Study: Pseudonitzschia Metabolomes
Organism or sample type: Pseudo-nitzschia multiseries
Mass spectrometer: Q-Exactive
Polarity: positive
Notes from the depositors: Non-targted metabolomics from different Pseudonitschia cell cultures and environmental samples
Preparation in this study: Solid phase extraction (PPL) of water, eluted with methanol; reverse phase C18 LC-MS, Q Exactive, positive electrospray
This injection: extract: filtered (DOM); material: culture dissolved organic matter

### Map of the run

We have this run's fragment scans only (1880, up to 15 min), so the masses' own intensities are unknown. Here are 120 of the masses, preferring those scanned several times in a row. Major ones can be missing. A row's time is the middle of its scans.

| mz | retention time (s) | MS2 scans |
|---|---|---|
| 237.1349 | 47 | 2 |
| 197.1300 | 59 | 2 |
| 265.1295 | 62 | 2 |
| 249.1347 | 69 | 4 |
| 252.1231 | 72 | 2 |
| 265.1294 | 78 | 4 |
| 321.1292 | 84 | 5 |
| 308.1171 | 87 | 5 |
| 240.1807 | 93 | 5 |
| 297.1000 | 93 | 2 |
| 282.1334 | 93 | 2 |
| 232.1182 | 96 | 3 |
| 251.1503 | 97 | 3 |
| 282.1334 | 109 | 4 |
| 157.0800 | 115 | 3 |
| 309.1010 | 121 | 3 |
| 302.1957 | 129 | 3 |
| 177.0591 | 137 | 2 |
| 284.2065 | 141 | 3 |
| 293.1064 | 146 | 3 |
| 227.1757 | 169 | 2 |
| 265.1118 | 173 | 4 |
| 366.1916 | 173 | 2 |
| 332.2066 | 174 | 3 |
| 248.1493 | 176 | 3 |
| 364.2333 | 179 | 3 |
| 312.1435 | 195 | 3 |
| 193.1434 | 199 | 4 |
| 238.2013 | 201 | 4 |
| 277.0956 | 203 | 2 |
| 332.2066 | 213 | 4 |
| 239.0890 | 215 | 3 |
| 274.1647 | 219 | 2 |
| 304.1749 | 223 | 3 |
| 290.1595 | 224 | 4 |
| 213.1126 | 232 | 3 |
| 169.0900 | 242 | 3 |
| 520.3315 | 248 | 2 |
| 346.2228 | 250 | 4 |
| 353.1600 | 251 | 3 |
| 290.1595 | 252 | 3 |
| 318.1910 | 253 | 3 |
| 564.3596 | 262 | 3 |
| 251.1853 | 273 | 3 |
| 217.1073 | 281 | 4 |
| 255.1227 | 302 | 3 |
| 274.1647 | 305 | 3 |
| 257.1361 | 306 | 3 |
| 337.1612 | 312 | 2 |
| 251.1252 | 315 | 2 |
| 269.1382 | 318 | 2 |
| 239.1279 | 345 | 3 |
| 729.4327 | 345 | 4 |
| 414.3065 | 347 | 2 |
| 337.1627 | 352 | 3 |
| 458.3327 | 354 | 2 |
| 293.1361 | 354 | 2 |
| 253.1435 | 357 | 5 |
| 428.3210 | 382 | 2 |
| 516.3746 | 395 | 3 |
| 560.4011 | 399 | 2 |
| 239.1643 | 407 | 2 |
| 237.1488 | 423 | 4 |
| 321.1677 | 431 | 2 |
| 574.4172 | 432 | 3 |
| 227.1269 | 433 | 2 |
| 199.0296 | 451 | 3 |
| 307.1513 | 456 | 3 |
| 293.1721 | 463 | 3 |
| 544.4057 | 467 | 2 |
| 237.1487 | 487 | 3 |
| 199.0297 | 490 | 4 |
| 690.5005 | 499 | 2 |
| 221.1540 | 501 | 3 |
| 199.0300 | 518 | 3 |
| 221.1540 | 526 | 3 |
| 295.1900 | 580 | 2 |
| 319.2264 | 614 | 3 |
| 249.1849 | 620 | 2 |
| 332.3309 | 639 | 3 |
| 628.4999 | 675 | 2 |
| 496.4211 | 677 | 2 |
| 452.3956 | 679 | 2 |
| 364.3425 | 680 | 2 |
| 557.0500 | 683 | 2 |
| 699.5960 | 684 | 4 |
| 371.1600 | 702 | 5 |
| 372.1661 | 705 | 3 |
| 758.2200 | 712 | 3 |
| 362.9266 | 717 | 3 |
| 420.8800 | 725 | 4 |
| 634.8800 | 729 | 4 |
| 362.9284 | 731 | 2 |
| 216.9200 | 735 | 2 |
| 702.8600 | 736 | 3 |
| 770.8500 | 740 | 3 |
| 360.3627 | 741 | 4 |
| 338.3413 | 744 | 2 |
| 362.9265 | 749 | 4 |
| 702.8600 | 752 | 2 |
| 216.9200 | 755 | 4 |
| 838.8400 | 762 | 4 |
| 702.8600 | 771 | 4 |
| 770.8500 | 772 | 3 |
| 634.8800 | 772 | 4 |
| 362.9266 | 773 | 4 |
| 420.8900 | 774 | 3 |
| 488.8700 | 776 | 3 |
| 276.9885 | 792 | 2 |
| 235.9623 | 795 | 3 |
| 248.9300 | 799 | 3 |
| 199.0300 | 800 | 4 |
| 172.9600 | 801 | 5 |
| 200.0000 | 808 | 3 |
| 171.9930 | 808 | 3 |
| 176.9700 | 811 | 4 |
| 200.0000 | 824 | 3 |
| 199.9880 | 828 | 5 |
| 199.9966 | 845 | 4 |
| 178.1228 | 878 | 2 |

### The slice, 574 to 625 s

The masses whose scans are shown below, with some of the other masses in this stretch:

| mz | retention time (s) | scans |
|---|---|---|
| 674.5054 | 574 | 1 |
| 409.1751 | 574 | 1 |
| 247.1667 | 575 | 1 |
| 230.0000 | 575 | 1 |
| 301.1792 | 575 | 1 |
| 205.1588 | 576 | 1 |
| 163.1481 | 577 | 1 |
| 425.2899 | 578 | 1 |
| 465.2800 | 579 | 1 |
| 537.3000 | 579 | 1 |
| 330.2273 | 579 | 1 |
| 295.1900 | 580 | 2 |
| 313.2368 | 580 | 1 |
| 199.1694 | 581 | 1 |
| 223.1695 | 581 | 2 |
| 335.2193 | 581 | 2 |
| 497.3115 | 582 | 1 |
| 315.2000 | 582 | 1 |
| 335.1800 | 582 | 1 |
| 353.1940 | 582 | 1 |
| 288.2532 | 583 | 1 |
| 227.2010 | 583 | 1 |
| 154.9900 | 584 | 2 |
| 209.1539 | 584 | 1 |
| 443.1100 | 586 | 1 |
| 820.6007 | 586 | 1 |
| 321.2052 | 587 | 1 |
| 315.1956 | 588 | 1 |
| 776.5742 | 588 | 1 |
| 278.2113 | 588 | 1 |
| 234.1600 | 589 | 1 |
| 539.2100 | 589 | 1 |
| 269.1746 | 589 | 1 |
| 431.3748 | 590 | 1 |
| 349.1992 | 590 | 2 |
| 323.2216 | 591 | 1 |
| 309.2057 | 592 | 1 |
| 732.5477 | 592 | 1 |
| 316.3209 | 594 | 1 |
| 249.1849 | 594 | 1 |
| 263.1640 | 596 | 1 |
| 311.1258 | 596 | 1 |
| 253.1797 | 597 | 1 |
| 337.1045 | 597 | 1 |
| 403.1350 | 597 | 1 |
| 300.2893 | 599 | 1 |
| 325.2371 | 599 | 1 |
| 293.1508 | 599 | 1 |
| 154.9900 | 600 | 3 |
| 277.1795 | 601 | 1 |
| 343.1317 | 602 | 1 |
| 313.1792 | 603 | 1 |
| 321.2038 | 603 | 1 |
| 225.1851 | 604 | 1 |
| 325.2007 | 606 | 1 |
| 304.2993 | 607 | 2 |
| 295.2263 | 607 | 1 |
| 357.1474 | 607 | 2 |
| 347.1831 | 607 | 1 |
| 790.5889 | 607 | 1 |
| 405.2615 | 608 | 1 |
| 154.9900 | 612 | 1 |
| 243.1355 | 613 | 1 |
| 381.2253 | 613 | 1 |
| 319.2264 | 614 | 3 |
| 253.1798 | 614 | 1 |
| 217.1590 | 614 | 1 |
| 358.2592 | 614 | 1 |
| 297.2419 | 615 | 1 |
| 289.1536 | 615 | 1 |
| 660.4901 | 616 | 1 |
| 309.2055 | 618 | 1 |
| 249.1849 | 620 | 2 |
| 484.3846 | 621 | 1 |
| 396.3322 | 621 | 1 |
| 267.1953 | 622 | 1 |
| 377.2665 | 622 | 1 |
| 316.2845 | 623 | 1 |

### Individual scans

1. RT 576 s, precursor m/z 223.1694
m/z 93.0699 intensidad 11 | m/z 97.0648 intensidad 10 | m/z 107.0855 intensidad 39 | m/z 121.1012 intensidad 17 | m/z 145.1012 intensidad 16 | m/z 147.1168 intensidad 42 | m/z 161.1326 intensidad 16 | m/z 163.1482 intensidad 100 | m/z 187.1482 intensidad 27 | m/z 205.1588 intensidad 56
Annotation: Ion formula C14H23O2+; adduct and structure open.
Peaks: m/z 93.0699 C7H9+ (C7H14O2 lost); m/z 97.0648 C6H9O+ (C8H14O lost); m/z 107.0855 C8H11+ (C6H12O2 lost); m/z 121.1012 C9H13+ (C5H10O2 lost); m/z 145.1012 C11H13+; m/z 147.1168 C11H15+ (C3H8O2 lost); m/z 161.1326 C12H17+ (C2H6O2 lost); m/z 163.1482 C12H19+ (C2H4O2 lost); m/z 187.1482 C14H19+ (2 H2O lost); m/z 205.1588 C14H21O+ (H2O lost)

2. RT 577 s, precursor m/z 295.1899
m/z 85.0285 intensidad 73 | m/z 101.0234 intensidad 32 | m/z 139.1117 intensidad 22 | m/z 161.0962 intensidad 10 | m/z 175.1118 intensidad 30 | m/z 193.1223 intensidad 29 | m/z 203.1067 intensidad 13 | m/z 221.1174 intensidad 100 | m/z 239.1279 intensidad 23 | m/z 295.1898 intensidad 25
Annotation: Likely formula C17H26O4 ([M+H]+, ion C17H27O4+).
Peaks: m/z 85.0285 C4H5O2+; m/z 101.0234 C4H5O3+ (C13H22O lost); m/z 139.1117 C9H15O+ (C8H12O3 lost); m/z 161.0962 C11H13O+ (C6H14O3 lost); m/z 175.1118 C12H15O+ (C5H12O3 lost); m/z 193.1223 C12H17O2+ (C5H10O2 lost); m/z 221.1174 C13H17O3+ (C4H10O lost); m/z 239.1279 C13H19O4+ (C4H8 lost); m/z 295.1898 precursor

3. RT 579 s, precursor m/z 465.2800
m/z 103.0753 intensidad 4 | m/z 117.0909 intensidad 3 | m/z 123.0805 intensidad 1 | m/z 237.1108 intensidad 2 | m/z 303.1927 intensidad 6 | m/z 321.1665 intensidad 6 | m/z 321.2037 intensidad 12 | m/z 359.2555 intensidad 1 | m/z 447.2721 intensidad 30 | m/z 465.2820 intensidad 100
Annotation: Likely formula C24H42O7 ([M+Na]+, ion C24H42NaO7+).
Peaks: m/z 103.0753 C5H11O2+; m/z 117.0909 C6H13O2+; m/z 123.0805 C8H11O+; m/z 237.1108 C11H18NaO4+; m/z 303.1927 C17H28NaO3+ (C7H14O4 lost); m/z 321.1665 C16H26NaO5+ (C8H16O2 lost); m/z 321.2037 C17H30NaO4+ (C7H12O3 lost); m/z 359.2555 C21H36NaO3+ (C3H6O4 lost); m/z 447.2721 C24H40NaO6+ (H2O lost); m/z 465.2820 precursor

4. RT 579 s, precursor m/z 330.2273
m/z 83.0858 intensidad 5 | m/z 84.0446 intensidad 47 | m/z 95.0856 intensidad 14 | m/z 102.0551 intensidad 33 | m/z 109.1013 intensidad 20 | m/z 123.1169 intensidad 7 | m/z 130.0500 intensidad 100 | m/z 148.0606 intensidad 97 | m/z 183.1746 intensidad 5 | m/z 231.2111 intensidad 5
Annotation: glutamate dodecanoic acid, C17H31NO5, [M+H]+, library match (level 2). SMILES N(C(=O)CCCCCCCCCCC)C(CCC(=O)O)C(=O)O The spectrum does not place double bonds or branches.
Peaks: m/z 83.0858 C6H11+; m/z 84.0446 C4H6NO+; m/z 95.0856 C7H11+; m/z 102.0551 C4H8NO2+; m/z 109.1013 C8H13+; m/z 123.1169 C9H15+; m/z 130.0500 C5H8NO3+; m/z 148.0606 C5H10NO4+ (C12H22O lost); m/z 183.1746 C12H23O+ (C5H9NO4 lost)

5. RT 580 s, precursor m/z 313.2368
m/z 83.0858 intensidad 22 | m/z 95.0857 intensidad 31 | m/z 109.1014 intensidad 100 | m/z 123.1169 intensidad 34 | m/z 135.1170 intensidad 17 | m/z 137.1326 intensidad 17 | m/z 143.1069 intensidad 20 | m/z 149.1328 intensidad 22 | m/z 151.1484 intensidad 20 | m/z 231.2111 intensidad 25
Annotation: Ion formula C18H33O4+; adduct and structure open.
Peaks: m/z 83.0858 C6H11+; m/z 95.0857 C7H11+; m/z 109.1014 C8H13+; m/z 123.1169 C9H15+ (C9H18O4 lost); m/z 135.1170 C10H15+ (C8H18O4 lost); m/z 137.1326 C10H17+ (C8H16O4 lost); m/z 143.1069 C8H15O2+ (C10H18O2 lost); m/z 149.1328 C11H17+ (C7H16O4 lost); m/z 151.1484 C11H19+ (C7H14O4 lost); m/z 231.2111 C17H27+

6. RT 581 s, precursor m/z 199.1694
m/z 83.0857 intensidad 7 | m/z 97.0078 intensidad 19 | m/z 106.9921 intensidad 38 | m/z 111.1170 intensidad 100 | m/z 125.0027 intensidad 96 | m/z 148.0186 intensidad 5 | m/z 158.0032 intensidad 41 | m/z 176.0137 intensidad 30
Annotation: Ion formula C12H23O2+; adduct and structure open. Much of the strong signal is not assigned to this ion.

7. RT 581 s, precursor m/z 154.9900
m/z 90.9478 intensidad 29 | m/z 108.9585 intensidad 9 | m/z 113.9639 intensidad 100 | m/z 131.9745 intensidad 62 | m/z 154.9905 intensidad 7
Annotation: Probably not a sample metabolite as such: iron adduct ion, FeC4H7N2O+.

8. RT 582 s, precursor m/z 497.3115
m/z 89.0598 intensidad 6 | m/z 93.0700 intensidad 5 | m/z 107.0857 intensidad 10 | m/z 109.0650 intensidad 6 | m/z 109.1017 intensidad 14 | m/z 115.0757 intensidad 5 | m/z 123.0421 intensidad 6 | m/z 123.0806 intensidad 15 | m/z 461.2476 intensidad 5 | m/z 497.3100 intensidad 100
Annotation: Best ion formula, uncertain: C27H45O8+. A better scan would help confirm this.
Peaks: m/z 93.0700 C7H9+; m/z 107.0857 C8H11+; m/z 109.0650 C7H9O+; m/z 109.1017 C8H13+; m/z 115.0757 C6H11O2+; m/z 123.0806 C8H11O+; m/z 497.3100 precursor

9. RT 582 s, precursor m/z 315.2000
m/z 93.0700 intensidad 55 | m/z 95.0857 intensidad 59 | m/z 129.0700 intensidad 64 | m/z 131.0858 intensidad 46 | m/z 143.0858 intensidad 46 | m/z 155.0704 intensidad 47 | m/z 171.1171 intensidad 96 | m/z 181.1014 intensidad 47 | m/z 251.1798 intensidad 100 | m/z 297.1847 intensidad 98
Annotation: Low-mass fragments fit 155.0704 C8H11O3+, 95.0857 C7H11+, 93.0700 C7H9+.

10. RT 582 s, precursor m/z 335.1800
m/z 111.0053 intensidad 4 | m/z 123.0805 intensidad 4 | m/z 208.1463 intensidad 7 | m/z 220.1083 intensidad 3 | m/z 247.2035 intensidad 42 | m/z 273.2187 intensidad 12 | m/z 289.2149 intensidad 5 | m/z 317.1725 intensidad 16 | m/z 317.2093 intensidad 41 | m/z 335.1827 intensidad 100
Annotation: Low-mass fragments fit 123.0805 C8H11O+.

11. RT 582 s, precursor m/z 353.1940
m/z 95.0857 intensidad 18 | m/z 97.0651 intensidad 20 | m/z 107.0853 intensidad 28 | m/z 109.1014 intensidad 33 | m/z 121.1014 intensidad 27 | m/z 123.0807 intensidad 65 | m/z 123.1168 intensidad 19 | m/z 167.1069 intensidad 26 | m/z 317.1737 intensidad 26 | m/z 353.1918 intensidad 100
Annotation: Best ion formula, uncertain: C17H30NaO6+. This ion alone may not settle the call.
Peaks: m/z 95.0857 C7H11+; m/z 97.0651 C6H9O+; m/z 107.0853 C8H11+; m/z 109.1014 C8H13+; m/z 121.1014 C9H13+; m/z 123.0807 C8H11O+; m/z 123.1168 C9H15+; m/z 167.1069 C10H15O2+ (C7H15NaO4 lost); m/z 353.1918 precursor

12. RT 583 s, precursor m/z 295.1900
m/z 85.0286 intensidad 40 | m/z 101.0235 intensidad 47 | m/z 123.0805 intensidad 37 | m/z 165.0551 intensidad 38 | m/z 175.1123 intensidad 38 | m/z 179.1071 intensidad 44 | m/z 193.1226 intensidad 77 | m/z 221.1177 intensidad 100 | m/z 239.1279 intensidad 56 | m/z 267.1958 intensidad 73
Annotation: Ion formula C17H27O4+; adduct and structure open.
Peaks: m/z 85.0286 C4H5O2+; m/z 101.0235 C4H5O3+ (C13H22O lost); m/z 123.0805 C8H11O+ (C9H16O3 lost); m/z 165.0551 C9H9O3+ (C8H18O lost); m/z 175.1123 C12H15O+ (C5H12O3 lost); m/z 179.1071 C11H15O2+ (C6H12O2 lost); m/z 193.1226 C12H17O2+ (C5H10O2 lost); m/z 221.1177 C13H17O3+ (C4H10O lost); m/z 239.1279 C13H19O4+ (C4H8 lost); m/z 267.1958 C16H27O3+ (CO lost)

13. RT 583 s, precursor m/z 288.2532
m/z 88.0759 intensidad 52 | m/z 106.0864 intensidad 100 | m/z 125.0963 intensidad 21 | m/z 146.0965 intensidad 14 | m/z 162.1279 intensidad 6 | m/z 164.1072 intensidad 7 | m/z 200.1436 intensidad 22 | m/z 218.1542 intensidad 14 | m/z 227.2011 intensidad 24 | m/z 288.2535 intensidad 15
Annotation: [M+H]+ of C16H33NO3; a weak lead is Lauryl diethanolamide, CCCCCCCCCCCC(=O)N(CCO)CCO or something close to it.
Peaks: m/z 88.0759 C4H10NO+; m/z 106.0864 C4H12NO2+ (C12H22O lost); m/z 125.0963 C8H13O+; m/z 227.2011 C14H27O2+ (C2H7NO lost); m/z 288.2535 precursor

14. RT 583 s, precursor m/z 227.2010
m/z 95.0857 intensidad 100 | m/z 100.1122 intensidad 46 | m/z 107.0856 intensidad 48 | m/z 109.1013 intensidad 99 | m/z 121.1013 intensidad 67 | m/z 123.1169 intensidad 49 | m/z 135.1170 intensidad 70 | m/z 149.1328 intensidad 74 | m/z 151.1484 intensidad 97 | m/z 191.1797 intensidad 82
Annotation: Likely formula C14H26O2 ([M+H]+, ion C14H27O2+).
Peaks: m/z 95.0857 C7H11+ (C7H16O2 lost); m/z 107.0856 C8H11+; m/z 109.1013 C8H13+ (C6H14O2 lost); m/z 121.1013 C9H13+; m/z 123.1169 C9H15+ (C5H12O2 lost); m/z 149.1328 C11H17+; m/z 151.1484 C11H19+ (C3H8O2 lost); m/z 191.1797 C14H23+ (2 H2O lost)

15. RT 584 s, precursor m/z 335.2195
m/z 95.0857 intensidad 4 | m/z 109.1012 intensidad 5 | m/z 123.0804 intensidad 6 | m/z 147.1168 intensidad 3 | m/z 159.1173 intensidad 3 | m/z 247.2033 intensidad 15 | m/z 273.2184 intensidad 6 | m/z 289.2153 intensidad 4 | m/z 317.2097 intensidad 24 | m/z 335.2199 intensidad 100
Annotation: Likely formula C18H32O4 ([M+Na]+, ion C18H32NaO4+).
Peaks: m/z 95.0857 C7H11+; m/z 109.1012 C8H13+; m/z 123.0804 C8H11O+; m/z 147.1168 C11H15+; m/z 159.1173 C12H15+; m/z 247.2033 C15H28NaO+ (C3H4O3 lost); m/z 273.2184 C17H30NaO+ (CH2O3 lost); m/z 289.2153 C17H30NaO2+ (CH2O2 lost); m/z 317.2097 C18H30NaO3+ (H2O lost); m/z 335.2199 precursor

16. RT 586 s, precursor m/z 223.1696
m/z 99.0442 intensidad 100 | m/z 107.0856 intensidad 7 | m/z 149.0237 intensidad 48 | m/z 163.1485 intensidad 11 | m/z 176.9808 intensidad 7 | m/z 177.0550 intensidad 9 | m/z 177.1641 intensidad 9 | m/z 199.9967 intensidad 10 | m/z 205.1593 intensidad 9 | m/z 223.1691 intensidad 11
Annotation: Ion formula C14H23O2+; adduct and structure open.
Peaks: m/z 99.0442 C5H7O2+ (C9H16 lost); m/z 107.0856 C8H11+ (C6H12O2 lost); m/z 163.1485 C12H19+ (C2H4O2 lost); m/z 177.1641 C13H21+ (CH2O2 lost); m/z 205.1593 C14H21O+ (H2O lost); m/z 223.1691 precursor

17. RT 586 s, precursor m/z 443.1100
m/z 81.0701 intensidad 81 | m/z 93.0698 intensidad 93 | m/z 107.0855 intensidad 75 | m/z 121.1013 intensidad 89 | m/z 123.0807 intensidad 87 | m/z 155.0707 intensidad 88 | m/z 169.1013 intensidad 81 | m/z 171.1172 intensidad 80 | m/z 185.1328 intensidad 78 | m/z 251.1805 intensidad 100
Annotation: Low-mass fragments fit 171.1172 C13H15+, 169.1013 C13H13+, 155.0707 C8H11O3+, 123.0807 C8H11O+, 121.1013 C9H13+, 107.0855 C8H11+, 93.0698 C7H9+, 81.0701 C6H9+. Candidate ion formulas, none certain: C22H23N2O4S2+, score 0.22.

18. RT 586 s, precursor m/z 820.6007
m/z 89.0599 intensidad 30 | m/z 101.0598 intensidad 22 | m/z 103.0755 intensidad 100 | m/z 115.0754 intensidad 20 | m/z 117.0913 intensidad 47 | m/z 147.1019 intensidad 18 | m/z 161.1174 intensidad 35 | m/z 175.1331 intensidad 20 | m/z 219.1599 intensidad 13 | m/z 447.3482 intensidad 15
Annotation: Best ion formula, uncertain: C40H86NO15+.
Possible structures for C40H82O15 [M+NH4]+ (probability): CC(CO)OCC(C)OCC(C)OCC(C)OCC(C)OCC(C)OCC(C)OCC(C)OCC(C)OCC(C)OCC(C)OCC(C)OCCOCCO (in silico), p=0.10; none of these, p=0.90
Peaks: m/z 89.0599 C4H9O2+; m/z 101.0598 C5H9O2+; m/z 103.0755 C5H11O2+; m/z 115.0754 C6H11O2+; m/z 117.0913 C6H13O2+; m/z 147.1019 C7H15O3+; m/z 161.1174 C8H17O3+; m/z 175.1331 C9H19O3+; m/z 219.1599 C11H23O4+; m/z 447.3482 C28H47O4+

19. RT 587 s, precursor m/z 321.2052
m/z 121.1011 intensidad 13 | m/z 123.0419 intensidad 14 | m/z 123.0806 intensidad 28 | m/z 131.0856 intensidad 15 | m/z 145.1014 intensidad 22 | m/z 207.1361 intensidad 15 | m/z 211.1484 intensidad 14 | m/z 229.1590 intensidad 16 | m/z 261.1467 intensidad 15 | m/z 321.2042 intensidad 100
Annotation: Best ion formula, uncertain: C17H30NaO4+.
Peaks: m/z 121.1011 C9H13+; m/z 123.0419 C5H8NaO2+ (C12H22O2 lost); m/z 123.0806 C8H11O+ (C9H19NaO3 lost); m/z 131.0856 C10H11+; m/z 145.1014 C11H13+; m/z 207.1361 C11H20NaO2+ (C6H10O2 lost); m/z 211.1484 C16H19+; m/z 229.1590 C16H21O+; m/z 261.1467 C14H22NaO3+ (C3H8O lost); m/z 321.2042 precursor

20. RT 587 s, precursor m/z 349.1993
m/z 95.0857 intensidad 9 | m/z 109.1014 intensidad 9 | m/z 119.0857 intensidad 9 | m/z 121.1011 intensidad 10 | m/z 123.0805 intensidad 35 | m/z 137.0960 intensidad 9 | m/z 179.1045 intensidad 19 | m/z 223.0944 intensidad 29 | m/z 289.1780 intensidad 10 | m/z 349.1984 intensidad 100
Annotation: Precursor loses C2H4O2 to 289.1780. Low-mass fragments fit 123.0805 C8H11O+, 121.1011 C9H13+, 119.0857 C9H11+, 109.1014 C8H13+, 95.0857 C7H11+. Candidate ion formulas, none certain: C18H30NaO5+, score 0.24.

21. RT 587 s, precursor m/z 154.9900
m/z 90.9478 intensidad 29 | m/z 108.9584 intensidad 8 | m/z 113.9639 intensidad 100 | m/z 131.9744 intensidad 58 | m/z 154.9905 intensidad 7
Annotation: Probably not a sample metabolite as such: iron adduct ion, FeC4H7N2O+.

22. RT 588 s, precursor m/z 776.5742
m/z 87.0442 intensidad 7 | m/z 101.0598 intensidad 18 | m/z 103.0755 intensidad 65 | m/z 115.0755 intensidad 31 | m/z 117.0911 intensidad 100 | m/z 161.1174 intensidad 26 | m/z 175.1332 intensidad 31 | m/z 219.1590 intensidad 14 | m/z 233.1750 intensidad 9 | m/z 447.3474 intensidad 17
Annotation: Likely formula C38H78O14 ([M+NH4]+, ion C38H82NO14+).
Possible structures for C38H78O14 [M+NH4]+ (probability): CCOCC(O)COC(C)COC(C)COC(C)COC(C)COC(C)COC(C)COC(C)COC(C)COC(C)COC(C)COC(C)CO, p=0.13; CC(O)COC(C)COC(C)COC(C)COC(C)COC(C)COC(C)COC(C)COC(C)COC(C)COC(C)COC(C)COCCO (in silico), p=0.08; CC(CO)OCC(C)OCC(C)OCC(C)OCC(C)OCC(C)OCC(C)OCC(C)OCC(C)OCC(C)OCC(C)OCC(C)OCCO (in silico), p=0.06; none of these, p=0.73
Peaks: m/z 87.0442 C4H7O2+; m/z 101.0598 C5H9O2+; m/z 103.0755 C5H11O2+; m/z 115.0755 C6H11O2+; m/z 117.0911 C6H13O2+; m/z 161.1174 C8H17O3+; m/z 175.1332 C9H19O3+; m/z 219.1590 C11H23O4+; m/z 233.1750 C12H25O4+

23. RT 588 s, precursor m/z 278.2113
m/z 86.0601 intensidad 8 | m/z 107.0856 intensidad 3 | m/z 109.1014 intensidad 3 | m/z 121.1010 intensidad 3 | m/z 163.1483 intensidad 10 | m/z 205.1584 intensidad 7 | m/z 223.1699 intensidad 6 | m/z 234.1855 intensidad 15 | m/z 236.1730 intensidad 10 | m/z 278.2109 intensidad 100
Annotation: Best ion formula, uncertain: C17H28NO2+.
Peaks: m/z 86.0601 C4H8NO+ (C13H20O lost); m/z 107.0856 C8H11+ (C9H17NO2 lost); m/z 109.1014 C8H13+ (C9H15NO2 lost); m/z 121.1010 C9H13+ (C8H15NO2 lost); m/z 163.1483 C12H19+ (C5H9NO2 lost); m/z 205.1584 C14H21O+ (C3H7NO lost); m/z 223.1699 C14H23O2+ (C3H5N lost); m/z 234.1855 C15H24NO+ (C2H4O lost); m/z 278.2109 precursor

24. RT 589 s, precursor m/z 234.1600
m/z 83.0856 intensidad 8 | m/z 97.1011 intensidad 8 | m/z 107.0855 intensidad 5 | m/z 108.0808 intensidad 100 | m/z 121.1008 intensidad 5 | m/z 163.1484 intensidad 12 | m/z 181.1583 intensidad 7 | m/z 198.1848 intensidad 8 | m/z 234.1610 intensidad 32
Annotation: Best ion formula, uncertain: C13H20N3O+.
Peaks: m/z 83.0856 C6H11+ (C7H9N3O lost); m/z 97.1011 C7H13+ (C6H7N3O lost); m/z 107.0855 C8H11+ (C5H9N3O lost); m/z 108.0808 C7H10N+ (C6H10N2O lost); m/z 121.1008 C9H13+ (C4H7N3O lost); m/z 163.1484 C12H19+ (CHN3O lost); m/z 234.1610 precursor

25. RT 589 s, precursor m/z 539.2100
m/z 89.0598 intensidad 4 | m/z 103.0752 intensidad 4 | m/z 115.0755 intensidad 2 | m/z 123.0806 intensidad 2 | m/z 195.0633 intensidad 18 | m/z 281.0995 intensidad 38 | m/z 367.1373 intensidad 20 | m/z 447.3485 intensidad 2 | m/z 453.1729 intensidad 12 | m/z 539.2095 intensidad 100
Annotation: Ion formula C24H36NaO12+; adduct and structure open.
Peaks: m/z 89.0598 C4H9O2+; m/z 103.0752 C5H11O2+; m/z 115.0755 C6H11O2+; m/z 123.0806 C8H11O+; m/z 195.0633 C8H12NaO4+; m/z 281.0995 C12H18NaO6+; m/z 367.1373 C16H24NaO8+ (C8H12O4 lost); m/z 453.1729 C20H30NaO10+ (C4H6O2 lost); m/z 539.2095 precursor

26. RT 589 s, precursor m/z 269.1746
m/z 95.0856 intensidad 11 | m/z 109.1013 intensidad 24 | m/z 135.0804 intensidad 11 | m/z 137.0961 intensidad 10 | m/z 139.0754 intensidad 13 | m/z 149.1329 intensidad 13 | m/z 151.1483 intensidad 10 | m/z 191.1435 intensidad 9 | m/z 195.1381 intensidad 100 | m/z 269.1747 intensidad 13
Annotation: Ion formula C15H25O4+; adduct and structure open.
Peaks: m/z 95.0856 C7H11+ (C8H14O4 lost); m/z 109.1013 C8H13+ (C7H12O4 lost); m/z 135.0804 C9H11O+ (C6H14O3 lost); m/z 137.0961 C9H13O+ (C6H12O3 lost); m/z 139.0754 C8H11O2+ (C7H14O2 lost); m/z 149.1329 C11H17+ (C4H8O4 lost); m/z 151.1483 C11H19+ (C4H6O4 lost); m/z 191.1435 C13H19O+ (C2H6O3 lost); m/z 195.1381 C12H19O2+ (C3H6O2 lost); m/z 269.1747 precursor

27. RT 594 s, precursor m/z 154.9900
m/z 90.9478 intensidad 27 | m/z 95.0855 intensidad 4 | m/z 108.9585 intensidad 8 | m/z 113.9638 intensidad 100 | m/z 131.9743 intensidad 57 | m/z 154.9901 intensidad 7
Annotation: Probably not a sample metabolite as such: iron adduct ion, FeC4H7N2O+.

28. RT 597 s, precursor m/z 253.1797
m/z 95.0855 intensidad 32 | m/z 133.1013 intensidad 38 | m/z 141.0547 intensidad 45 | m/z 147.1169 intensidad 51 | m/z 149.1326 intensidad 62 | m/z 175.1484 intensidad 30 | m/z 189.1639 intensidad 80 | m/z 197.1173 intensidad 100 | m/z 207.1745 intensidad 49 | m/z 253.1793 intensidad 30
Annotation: Likely formula C15H24O3 ([M+H]+, ion C15H25O3+).
Peaks: m/z 95.0855 C7H11+ (C8H14O3 lost); m/z 133.1013 C10H13+ (C5H12O3 lost); m/z 141.0547 C7H9O3+ (C8H16 lost); m/z 147.1169 C11H15+ (C4H10O3 lost); m/z 149.1326 C11H17+ (C4H8O3 lost); m/z 175.1484 C13H19+ (C2H6O3 lost); m/z 189.1639 C14H21+ (CH2O2 + H2O lost); m/z 197.1173 C11H17O3+ (C4H8 lost); m/z 207.1745 C14H23O+ (CH2O2 lost); m/z 253.1793 precursor

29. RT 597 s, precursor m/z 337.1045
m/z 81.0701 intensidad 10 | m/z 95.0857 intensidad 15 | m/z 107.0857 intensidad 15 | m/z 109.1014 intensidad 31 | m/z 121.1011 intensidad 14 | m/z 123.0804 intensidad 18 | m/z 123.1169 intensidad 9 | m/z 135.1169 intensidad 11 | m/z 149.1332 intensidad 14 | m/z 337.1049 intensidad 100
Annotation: Likely formula C18H18O5 ([M+Na]+, ion C18H18NaO5+).
Peaks: m/z 81.0701 C6H9+; m/z 95.0857 C7H11+; m/z 107.0857 C8H11+; m/z 109.1014 C8H13+; m/z 121.1011 C9H13+; m/z 123.0804 C8H11O+; m/z 135.1169 C10H15+; m/z 337.1049 precursor

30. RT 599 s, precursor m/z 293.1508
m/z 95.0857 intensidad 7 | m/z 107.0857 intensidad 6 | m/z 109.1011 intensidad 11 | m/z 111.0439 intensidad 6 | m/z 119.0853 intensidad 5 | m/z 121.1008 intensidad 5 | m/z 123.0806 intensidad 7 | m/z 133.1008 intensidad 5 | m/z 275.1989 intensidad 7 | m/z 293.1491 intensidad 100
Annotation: Low-mass fragments fit 133.1008 C10H13+, 123.0806 C8H11O+, 121.1008 C9H13+, 119.0853 C9H11+, 109.1011 C8H13+, 107.0857 C8H11+, 95.0857 C7H11+. Candidate ion formulas, none certain: C15H21N2O4+, score 0.11.

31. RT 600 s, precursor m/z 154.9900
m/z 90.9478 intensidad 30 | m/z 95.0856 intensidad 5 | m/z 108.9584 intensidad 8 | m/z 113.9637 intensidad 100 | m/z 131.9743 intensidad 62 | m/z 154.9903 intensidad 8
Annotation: Probably not a sample metabolite as such: iron adduct ion, FeC4H7N2O+.

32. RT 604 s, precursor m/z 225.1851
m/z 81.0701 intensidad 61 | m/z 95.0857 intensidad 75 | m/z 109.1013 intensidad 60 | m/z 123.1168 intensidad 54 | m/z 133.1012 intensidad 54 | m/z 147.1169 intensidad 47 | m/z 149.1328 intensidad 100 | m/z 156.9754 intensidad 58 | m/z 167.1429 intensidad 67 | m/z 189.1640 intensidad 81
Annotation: Ion formula C14H25O2+; adduct and structure open.
Peaks: m/z 81.0701 C6H9+ (C8H16O2 lost); m/z 95.0857 C7H11+ (C7H14O2 lost); m/z 109.1013 C8H13+ (C6H12O2 lost); m/z 123.1168 C9H15+ (C5H10O2 lost); m/z 147.1169 C11H15+; m/z 149.1328 C11H17+ (C3H8O2 lost); m/z 167.1429 C11H19O+ (C3H6O lost); m/z 189.1640 C14H21+ (2 H2O lost)

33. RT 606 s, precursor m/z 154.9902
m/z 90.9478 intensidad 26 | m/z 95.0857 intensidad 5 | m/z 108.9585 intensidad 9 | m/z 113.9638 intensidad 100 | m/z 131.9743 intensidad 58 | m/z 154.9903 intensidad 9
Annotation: Probably not a sample metabolite as such: iron adduct ion, FeC4H7N2O+.

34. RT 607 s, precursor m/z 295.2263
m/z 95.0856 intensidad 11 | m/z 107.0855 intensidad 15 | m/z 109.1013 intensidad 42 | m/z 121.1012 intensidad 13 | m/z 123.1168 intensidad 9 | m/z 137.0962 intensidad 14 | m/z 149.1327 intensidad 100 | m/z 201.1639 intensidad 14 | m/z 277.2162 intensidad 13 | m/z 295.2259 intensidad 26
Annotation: Ion formula C18H31O3+; adduct and structure open.
Peaks: m/z 95.0856 C7H11+; m/z 107.0855 C8H11+ (C10H20O3 lost); m/z 109.1013 C8H13+ (C10H18O3 lost); m/z 121.1012 C9H13+ (C9H18O3 lost); m/z 123.1168 C9H15+ (C9H16O3 lost); m/z 137.0962 C9H13O+ (C9H18O2 lost); m/z 149.1327 C11H17+ (C7H14O3 lost); m/z 201.1639 C15H21+; m/z 277.2162 C18H29O2+ (H2O lost); m/z 295.2259 precursor

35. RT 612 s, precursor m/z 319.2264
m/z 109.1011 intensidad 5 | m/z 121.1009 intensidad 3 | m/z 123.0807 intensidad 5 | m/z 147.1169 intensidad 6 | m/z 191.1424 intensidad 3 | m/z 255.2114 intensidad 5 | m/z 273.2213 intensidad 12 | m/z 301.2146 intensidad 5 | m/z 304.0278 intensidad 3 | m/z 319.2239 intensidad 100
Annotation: Precursor loses CH2O2 to 273.2213, CH2O2 + H2O to 255.2114. Low-mass fragments fit 147.1169 C11H15+, 123.0807 C8H11O+, 121.1009 C9H13+, 109.1011 C8H13+.

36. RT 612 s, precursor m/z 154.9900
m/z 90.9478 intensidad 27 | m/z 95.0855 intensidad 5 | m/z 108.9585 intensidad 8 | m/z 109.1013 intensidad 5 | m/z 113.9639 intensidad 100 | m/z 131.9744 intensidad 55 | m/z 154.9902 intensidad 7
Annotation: Probably not a sample metabolite as such: iron adduct ion, FeC4H7N2O+.

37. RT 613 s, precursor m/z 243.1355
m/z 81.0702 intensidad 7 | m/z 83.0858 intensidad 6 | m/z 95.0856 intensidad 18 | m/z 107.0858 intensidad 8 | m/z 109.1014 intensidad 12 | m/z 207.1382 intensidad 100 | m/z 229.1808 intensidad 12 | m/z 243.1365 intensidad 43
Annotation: Ion formula C14H20NaO2+; adduct and structure open. This ion alone may not settle the call.
Peaks: m/z 81.0702 C6H9+ (C8H11NaO2 lost); m/z 83.0858 C6H11+ (C8H9NaO2 lost); m/z 95.0856 C7H11+ (C7H9NaO2 lost); m/z 107.0858 C8H11+ (C6H9NaO2 lost); m/z 109.1014 C8H13+ (C6H7NaO2 lost); m/z 207.1382 C13H19O2+ (CHNa lost); m/z 243.1365 precursor

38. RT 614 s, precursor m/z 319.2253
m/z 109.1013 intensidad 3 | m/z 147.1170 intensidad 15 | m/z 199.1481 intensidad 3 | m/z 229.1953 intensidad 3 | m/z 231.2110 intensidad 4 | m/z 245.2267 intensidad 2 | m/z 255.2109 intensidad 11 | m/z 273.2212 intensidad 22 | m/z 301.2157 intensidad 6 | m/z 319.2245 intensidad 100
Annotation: Level 3: C20H30O3 | [M+H]+ | Steviol or isomer | C=C1CC23CCC4C(C)(C(=O)O)CCCC4(C)C2CCC1(O)C3.
Peaks: m/z 109.1013 C8H13+; m/z 147.1170 C11H15+ (C9H16O3 lost); m/z 199.1481 C15H19+ (C5H12O3 lost); m/z 229.1953 C17H25+ (C3H6O3 lost); m/z 231.2110 C17H27+ (C3H4O3 lost); m/z 255.2109 C19H27+ (CH2O2 + H2O lost); m/z 273.2212 C19H29O+ (CH2O2 lost); m/z 301.2157 C20H29O2+ (H2O lost); m/z 319.2245 precursor

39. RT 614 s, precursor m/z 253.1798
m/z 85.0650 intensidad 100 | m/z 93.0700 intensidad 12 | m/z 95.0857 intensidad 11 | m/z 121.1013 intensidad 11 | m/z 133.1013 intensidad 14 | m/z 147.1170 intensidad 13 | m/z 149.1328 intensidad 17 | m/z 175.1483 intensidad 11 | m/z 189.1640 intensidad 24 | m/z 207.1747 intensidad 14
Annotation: Likely formula C15H24O3 ([M+H]+, ion C15H25O3+).
Peaks: m/z 85.0650 C5H9O+ (C10H16O2 lost); m/z 93.0700 C7H9+ (C8H16O3 lost); m/z 95.0857 C7H11+ (C8H14O3 lost); m/z 121.1013 C9H13+ (C6H12O3 lost); m/z 133.1013 C10H13+ (C5H12O3 lost); m/z 147.1170 C11H15+ (C4H10O3 lost); m/z 149.1328 C11H17+ (C4H8O3 lost); m/z 175.1483 C13H19+ (C2H6O3 lost); m/z 189.1640 C14H21+ (CH2O2 + H2O lost); m/z 207.1747 C14H23O+ (CH2O2 lost)

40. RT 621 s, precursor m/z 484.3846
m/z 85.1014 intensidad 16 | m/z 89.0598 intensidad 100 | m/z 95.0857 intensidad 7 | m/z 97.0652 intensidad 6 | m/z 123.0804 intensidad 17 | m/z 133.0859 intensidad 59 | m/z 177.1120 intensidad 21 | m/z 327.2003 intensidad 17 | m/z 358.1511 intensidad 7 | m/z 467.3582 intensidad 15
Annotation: Likely formula C24H50O8 ([M+NH4]+, ion C24H54NO8+). Likely class: Organooxygen compounds.
Possible structures for C24H50O8 [M+NH4]+ (probability): CCCCCCCCCCOCCOCCOCCOCCOCCOCCOCCO, p=0.50; none of these, p=0.50
Peaks: m/z 85.1014 C6H13+; m/z 89.0598 C4H9O2+; m/z 95.0857 C7H11+; m/z 97.0652 C6H9O+; m/z 123.0804 C8H11O+; m/z 133.0859 C6H13O3+; m/z 177.1120 C8H17O4+; m/z 327.2003 C14H31O8+ (C10H23N lost); m/z 467.3582 C24H51O8+ (NH3 lost)

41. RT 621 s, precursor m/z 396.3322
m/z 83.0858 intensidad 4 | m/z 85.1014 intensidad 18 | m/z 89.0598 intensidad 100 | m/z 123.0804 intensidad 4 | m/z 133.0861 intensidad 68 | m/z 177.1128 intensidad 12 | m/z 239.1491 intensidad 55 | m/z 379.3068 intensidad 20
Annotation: Likely formula C20H42O6 ([M+NH4]+, ion C20H46NO6+).
Possible structures for C20H42O6 [M+NH4]+ (probability): 2-[2-[2-[2-(2-decoxyethoxy)ethoxy]ethoxy]ethoxy]ethanol, CCCCCCCCCCOCCOCCOCCOCCOCCO, p=0.52; CCCCC(C)CCCCOCCOCCOCCOCCOCCO, p=0.06; CCCCCCC(C)CCOCCOCCOCCOCCOCCO, p=0.05; CC(C)CCCCCCCOCCOCCOCCOCCOCCO, p=0.04; CCCCCC(C)CCCOCCOCCOCCOCCOCCO, p=0.04; none of these, p=0.29
Peaks: m/z 83.0858 C6H11+; m/z 85.1014 C6H13+; m/z 89.0598 C4H9O2+; m/z 123.0804 C8H11O+; m/z 133.0861 C6H13O3+; m/z 177.1128 C8H17O4+; m/z 239.1491 C10H23O6+ (C10H23N lost); m/z 379.3068 C20H43O6+ (NH3 lost)

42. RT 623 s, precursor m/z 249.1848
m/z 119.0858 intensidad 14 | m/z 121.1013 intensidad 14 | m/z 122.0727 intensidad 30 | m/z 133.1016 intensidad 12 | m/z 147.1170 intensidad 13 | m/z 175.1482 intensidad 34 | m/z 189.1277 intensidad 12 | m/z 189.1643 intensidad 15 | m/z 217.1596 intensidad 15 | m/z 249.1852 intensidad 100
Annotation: Ion formula C16H25O2+; adduct and structure open.
Peaks: m/z 119.0858 C9H11+ (C7H14O2 lost); m/z 121.1013 C9H13+ (C7H12O2 lost); m/z 122.0727 C8H10O+•; m/z 133.1016 C10H13+ (C6H12O2 lost); m/z 147.1170 C11H15+ (C5H10O2 lost); m/z 175.1482 C13H19+ (C3H6O2 lost); m/z 189.1277 C13H17O+ (C3H8O lost); m/z 189.1643 C14H21+ (C2H4O2 lost); m/z 217.1596 C15H21O+ (CH4O lost); m/z 249.1852 precursor

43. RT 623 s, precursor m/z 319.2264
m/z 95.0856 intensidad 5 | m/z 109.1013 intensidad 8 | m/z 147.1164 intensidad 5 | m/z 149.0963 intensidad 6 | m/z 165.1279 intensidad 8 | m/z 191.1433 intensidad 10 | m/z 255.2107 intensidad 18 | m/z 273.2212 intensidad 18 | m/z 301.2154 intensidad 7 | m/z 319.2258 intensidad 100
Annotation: Ion formula C20H31O3+; adduct and structure open.
Peaks: m/z 95.0856 C7H11+; m/z 109.1013 C8H13+; m/z 147.1164 C11H15+ (C9H16O3 lost); m/z 149.0963 C10H13O+ (C10H18O2 lost); m/z 165.1279 C11H17O+ (C9H14O2 lost); m/z 191.1433 C13H19O+ (C7H12O2 lost); m/z 255.2107 C19H27+ (CH2O2 + H2O lost); m/z 273.2212 C19H29O+ (CH2O2 lost); m/z 301.2154 C20H29O2+ (H2O lost); m/z 319.2258 precursor

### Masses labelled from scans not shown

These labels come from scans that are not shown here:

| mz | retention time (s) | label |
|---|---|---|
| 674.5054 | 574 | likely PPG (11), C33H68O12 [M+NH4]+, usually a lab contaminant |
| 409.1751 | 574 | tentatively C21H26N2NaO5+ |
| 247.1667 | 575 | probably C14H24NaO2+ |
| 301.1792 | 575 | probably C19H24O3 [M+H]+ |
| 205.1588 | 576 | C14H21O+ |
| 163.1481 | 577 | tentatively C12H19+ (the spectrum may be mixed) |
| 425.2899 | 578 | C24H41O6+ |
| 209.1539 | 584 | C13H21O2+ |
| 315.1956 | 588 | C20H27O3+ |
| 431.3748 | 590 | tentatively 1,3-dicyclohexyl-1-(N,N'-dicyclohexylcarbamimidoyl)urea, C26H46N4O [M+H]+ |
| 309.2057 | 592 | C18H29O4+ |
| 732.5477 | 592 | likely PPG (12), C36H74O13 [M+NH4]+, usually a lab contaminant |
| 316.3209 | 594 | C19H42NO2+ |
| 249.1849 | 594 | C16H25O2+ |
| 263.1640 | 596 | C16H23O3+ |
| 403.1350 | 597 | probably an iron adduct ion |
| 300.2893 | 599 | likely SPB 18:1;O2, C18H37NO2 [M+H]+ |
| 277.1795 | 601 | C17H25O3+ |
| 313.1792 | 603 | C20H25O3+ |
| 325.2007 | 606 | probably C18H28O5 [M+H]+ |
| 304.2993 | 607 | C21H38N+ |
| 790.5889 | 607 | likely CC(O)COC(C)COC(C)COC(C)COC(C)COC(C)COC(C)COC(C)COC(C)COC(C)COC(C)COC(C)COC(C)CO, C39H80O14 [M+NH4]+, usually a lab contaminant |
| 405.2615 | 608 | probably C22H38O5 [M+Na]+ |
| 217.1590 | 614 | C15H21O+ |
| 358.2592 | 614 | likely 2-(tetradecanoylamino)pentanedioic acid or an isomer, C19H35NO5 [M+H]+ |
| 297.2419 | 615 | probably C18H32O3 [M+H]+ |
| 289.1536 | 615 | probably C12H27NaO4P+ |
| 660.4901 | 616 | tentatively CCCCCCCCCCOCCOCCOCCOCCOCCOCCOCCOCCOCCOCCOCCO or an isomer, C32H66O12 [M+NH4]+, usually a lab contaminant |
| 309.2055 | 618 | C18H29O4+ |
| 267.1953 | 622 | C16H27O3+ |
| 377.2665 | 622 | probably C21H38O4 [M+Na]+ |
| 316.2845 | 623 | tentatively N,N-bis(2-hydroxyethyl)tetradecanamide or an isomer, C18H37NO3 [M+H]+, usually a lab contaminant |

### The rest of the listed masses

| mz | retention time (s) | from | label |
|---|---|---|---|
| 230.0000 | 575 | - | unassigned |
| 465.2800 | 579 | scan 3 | probably C24H42O7 [M+Na]+ |
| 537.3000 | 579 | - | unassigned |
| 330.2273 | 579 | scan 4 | putatively glutamate dodecanoic acid or an isomer, C17H31NO5 [M+H]+ |
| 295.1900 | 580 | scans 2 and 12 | probably C17H26O4 [M+H]+ |
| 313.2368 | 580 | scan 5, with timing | probably [M+H]+ of the molecule that gives 335.2193 (C18H32O4) |
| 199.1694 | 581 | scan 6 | probably C12H23O2+ (the spectrum may be mixed) |
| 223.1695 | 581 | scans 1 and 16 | C14H23O2+ |
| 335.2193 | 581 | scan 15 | probably C18H32O4 [M+Na]+ |
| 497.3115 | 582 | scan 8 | tentatively C27H45O8+ |
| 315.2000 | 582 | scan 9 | unassigned |
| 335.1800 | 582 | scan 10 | unassigned |
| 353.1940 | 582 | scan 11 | tentatively C17H30NaO6+ |
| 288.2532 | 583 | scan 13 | tentatively Lauryl diethanolamide or an isomer, C16H33NO3 [M+H]+, usually a lab contaminant |
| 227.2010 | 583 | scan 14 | probably C14H26O2 [M+H]+ |
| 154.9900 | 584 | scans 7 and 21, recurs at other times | probably an iron adduct ion (perhaps background, or a peak's tail) |
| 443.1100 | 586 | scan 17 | unassigned |
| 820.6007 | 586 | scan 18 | tentatively C40H86NO15+ |
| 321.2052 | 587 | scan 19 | tentatively C17H30NaO4+ |
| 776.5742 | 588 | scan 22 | probably C38H78O14 [M+NH4]+ |
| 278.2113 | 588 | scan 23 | tentatively C17H28NO2+ |
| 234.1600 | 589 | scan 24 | tentatively C13H20N3O+ |
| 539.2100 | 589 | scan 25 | C24H36NaO12+ |
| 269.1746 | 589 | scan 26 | C15H25O4+ |
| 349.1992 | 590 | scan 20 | unassigned |
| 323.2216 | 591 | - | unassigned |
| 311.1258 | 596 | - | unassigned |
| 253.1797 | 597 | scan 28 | probably C15H24O3 [M+H]+ |
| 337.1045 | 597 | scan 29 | probably C18H18O5 [M+Na]+ |
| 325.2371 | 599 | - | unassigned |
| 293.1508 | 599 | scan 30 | unassigned |
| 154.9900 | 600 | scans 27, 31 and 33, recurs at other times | probably an iron adduct ion (perhaps background, or a peak's tail) |
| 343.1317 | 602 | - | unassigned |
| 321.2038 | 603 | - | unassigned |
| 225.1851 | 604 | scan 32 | C14H25O2+ |
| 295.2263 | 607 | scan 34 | C18H31O3+ |
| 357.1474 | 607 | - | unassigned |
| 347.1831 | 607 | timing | probably [M+Na]+ of the molecule that gives 325.2007 (C18H28O5) |
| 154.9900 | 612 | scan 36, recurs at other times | probably an iron adduct ion (perhaps background, or a peak's tail) |
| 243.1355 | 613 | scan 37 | probably C14H20NaO2+ |
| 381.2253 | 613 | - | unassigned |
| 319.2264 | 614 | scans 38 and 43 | tentatively Steviol or an isomer, C20H30O3 [M+H]+ |
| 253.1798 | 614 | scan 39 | probably C15H24O3 [M+H]+ |
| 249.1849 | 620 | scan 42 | C16H25O2+ |
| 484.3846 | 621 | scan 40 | probably C24H50O8 [M+NH4]+ |
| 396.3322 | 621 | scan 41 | probably C20H42O6 [M+NH4]+ |

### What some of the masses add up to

- At 581 s, 2 masses probably come from one molecule, C18H32O4: 335.2193 [M+Na]+ and 313.2368 [M+H]+.
- At 606 s, 2 masses probably come from one molecule, C18H28O5: 325.2007 [M+H]+ and 347.1831 [M+Na]+.